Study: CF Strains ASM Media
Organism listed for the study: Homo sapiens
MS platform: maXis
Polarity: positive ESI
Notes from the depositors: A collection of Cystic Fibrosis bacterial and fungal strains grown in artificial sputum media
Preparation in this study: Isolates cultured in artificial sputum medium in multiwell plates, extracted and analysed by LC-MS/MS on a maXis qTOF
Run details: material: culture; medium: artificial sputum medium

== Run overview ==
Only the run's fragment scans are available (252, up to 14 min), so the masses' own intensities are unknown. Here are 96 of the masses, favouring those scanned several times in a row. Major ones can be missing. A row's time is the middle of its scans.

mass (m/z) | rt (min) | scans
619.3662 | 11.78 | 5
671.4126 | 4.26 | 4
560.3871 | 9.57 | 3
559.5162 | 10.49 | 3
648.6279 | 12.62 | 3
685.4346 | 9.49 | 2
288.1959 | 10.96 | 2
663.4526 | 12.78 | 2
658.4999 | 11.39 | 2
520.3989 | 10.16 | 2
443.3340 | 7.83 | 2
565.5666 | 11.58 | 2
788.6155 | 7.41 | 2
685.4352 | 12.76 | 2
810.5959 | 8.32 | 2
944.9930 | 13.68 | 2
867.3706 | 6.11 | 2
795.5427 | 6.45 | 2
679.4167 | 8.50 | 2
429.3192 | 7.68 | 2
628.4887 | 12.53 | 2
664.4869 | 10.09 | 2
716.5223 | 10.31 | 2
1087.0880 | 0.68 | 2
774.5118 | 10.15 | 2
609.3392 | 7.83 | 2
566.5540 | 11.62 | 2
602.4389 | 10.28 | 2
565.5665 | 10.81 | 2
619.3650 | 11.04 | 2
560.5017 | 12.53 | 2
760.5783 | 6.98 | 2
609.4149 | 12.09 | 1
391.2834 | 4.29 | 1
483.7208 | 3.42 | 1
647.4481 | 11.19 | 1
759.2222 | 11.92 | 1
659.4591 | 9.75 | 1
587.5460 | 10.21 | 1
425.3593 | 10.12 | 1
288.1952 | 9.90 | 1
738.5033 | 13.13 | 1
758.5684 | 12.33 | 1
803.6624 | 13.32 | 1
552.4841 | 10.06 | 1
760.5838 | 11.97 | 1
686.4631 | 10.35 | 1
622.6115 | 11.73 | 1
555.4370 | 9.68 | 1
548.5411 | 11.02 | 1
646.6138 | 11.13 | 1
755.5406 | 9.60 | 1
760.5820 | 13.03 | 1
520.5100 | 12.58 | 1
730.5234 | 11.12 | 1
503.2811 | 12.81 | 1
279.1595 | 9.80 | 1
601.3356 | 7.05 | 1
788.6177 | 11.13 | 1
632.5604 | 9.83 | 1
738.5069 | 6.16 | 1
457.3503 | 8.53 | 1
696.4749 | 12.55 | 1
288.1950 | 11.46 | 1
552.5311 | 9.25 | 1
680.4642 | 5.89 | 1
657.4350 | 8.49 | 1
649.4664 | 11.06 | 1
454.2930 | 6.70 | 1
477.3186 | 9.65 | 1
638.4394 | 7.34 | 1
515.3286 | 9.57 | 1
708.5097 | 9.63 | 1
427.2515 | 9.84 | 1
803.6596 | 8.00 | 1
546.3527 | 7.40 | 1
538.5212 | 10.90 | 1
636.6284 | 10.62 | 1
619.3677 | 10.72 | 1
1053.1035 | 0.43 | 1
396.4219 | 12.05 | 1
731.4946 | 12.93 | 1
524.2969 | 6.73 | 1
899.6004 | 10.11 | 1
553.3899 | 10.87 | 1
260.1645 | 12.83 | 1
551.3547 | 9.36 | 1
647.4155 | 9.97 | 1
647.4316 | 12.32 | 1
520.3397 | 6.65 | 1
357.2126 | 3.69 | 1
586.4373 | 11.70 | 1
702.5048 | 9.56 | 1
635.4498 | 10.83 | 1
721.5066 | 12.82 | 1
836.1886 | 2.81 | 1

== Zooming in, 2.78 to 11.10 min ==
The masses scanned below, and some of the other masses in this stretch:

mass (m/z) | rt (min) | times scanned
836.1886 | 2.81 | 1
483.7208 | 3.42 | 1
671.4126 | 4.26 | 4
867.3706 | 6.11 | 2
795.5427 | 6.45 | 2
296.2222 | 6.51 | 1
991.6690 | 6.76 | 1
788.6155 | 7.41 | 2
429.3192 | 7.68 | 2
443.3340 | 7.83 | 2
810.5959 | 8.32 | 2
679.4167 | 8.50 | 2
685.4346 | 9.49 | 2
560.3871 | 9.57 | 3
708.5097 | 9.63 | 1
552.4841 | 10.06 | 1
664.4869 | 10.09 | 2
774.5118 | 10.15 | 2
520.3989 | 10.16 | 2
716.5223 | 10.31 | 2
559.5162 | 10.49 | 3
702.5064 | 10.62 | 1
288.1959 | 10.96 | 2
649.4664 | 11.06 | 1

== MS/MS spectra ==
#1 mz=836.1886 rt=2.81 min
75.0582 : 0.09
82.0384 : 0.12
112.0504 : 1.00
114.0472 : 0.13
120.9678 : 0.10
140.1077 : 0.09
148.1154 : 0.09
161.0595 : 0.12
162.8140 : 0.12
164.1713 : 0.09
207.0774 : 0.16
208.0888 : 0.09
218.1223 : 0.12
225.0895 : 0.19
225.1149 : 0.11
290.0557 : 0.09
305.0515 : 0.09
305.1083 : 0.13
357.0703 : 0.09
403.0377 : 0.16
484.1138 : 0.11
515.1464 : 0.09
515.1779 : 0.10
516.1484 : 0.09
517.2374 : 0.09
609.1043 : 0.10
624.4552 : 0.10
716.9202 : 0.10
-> C29H40N7O18P2+; most likely C29H39N7O18P2 as [M+H]+. No structure assigned. Confidence 0.75.
Possible structures for C29H39N7O18P2 [M+H]+ (probability): Cc1cn(C2CC(OP(=O)(O)OCC3OC(n4cc(C)c(=O)[nH]c4=O)CC3OP(=O)(O)OCC3OC(n4ccc(N)nc4=O)CC3O)C(CO)O2)c(=O)[nH]c1=O 0.38; Cc1cn(C2CC(O)C(COP(=O)(O)OC3CC(n4ccc(N)nc4=O)OC3COP(=O)(O)OC3CC(n4cc(C)c(=O)[nH]c4=O)OC3CO)O2)c(=O)[nH]c1=O 0.21; other 0.41
Peaks: 140.1077 = C8H14NO+; 120.9678 = C2H2O4P+; 112.0504 = C4H6N3O+

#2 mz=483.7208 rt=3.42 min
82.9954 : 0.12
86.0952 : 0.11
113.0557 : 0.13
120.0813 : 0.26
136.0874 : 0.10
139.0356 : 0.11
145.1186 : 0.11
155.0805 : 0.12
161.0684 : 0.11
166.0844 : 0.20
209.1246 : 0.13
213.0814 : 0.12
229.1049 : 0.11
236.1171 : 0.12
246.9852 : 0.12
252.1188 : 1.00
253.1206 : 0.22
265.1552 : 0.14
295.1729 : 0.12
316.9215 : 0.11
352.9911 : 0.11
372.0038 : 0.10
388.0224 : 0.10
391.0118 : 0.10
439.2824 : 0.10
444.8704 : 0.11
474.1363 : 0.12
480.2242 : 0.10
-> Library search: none. No confident formula. Fragments with one fitting formula: 120.0813 C8H10N+, 86.0952 C5H12N+. Possible markers: 120.0813 (phenylalanine immonium).

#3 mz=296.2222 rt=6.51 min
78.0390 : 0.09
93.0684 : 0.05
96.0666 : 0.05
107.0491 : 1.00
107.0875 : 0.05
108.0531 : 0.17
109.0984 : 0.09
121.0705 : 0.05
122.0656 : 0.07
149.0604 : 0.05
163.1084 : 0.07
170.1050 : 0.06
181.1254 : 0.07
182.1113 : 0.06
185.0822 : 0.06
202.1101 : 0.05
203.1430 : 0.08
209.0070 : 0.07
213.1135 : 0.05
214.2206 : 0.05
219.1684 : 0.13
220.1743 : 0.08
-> Ion formula C17H30NO3+; adduct and structure open. Confidence 0.91.
Peaks: 203.1430 = C14H19O+; 149.0604 = C9H9O2+; 107.0491 = C7H7O+

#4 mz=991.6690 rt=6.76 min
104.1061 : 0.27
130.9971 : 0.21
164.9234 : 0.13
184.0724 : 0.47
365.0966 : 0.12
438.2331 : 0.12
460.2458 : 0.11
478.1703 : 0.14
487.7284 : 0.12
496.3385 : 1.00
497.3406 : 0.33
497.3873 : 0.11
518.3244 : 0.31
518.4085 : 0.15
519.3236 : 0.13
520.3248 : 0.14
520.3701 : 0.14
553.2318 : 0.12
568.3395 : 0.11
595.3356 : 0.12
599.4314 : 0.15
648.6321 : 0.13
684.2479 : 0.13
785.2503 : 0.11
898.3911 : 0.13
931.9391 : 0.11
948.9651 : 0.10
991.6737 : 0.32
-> A weak lead: LPC 16:0, C24H50NO7P, [2M+H]+. Another ion of the same compound would help confirm this. Confidence 0.67.
Peaks: 991.6737 = precursor; 568.3395 = C23H56NO10P2+; 553.2318 = C19H43N2O12P2+; 184.0724 = C5H15NO4P+; 130.9971 = C4H3O5+; 104.1061 = C5H14NO+

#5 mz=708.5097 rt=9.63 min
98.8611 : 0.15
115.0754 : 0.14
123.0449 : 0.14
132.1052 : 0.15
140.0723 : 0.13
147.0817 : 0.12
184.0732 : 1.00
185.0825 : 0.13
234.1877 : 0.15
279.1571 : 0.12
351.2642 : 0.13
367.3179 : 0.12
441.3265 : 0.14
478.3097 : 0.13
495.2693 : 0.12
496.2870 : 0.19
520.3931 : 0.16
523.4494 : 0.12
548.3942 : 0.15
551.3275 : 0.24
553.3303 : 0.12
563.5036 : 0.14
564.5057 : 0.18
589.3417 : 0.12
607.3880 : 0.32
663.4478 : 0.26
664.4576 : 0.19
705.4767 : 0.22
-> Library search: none. No confident formula. Losses from the precursor: C2H7N to 663.4478. Fragments with one fitting formula: 123.0449 C7H7O2+.

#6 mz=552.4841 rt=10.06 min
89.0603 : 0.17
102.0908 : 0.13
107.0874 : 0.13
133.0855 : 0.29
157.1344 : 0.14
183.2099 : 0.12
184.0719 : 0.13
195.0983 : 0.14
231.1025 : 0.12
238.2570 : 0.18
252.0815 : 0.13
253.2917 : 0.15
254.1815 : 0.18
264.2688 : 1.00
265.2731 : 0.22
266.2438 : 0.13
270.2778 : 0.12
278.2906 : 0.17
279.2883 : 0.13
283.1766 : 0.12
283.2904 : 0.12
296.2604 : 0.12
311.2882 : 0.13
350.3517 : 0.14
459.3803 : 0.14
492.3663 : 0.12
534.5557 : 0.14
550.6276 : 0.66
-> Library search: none. No confident formula. Fragments with one fitting formula: 157.1344 C8H17N2O+, 89.0603 C4H9O2+. Possible markers: 89.0603 (polyethylene glycol unit).

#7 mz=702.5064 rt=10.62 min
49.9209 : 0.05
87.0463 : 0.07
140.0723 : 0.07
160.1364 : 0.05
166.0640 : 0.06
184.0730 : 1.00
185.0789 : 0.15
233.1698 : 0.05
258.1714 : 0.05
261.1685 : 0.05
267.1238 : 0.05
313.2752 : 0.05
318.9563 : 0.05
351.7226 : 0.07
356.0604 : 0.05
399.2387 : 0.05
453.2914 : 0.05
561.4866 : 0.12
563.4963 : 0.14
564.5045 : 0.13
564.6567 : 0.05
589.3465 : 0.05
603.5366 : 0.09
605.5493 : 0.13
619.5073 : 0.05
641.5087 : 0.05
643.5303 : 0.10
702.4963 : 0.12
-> Ion formula probably C38H73NO8P+. Confidence 0.81. Class: Glycerophospholipids.
Peaks: 619.5073 = C35H72O6P+ loss of C3HNO2; 561.4866 = C36H65O4+; 313.2752 = C19H37O3+; 267.1238 = C14H19O5+; 261.1685 = C13H25O5+; 258.1714 = C13H24NO4+; 184.0730 = C5H15NO4P+

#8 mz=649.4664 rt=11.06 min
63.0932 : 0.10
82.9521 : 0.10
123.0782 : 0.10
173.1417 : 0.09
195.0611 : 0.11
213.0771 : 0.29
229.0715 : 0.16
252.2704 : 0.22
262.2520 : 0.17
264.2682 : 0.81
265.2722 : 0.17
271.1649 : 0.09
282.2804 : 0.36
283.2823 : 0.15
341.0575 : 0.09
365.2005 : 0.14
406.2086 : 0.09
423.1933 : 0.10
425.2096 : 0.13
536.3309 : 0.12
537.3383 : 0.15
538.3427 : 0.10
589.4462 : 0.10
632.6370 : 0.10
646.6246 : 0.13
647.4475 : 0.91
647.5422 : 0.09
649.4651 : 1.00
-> Ion formula probably C36H66NaO8+. Another ion of the same compound would help confirm this.

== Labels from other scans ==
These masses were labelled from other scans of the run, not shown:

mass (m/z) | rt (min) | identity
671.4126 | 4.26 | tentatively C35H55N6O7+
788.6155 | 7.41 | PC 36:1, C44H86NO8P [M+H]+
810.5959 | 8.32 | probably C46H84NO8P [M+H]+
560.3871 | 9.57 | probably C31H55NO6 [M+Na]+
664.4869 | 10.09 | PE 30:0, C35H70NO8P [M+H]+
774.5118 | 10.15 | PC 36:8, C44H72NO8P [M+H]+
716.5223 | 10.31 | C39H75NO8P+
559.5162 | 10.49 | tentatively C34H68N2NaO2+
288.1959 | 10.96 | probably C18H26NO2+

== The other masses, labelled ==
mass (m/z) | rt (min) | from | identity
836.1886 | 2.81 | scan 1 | probably C29H39N7O18P2 [M+H]+
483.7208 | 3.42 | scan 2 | no label
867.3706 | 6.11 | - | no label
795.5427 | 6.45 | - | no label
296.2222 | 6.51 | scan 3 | C17H30NO3+
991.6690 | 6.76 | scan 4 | tentatively LPC 16:0, C24H50NO7P [2M+H]+
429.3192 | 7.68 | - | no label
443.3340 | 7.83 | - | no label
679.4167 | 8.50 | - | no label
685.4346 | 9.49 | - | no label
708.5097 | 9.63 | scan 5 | no label
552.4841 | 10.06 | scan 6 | no label
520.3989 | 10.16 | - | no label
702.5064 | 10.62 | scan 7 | tentatively C38H73NO8P+
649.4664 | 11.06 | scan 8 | tentatively C36H66NaO8+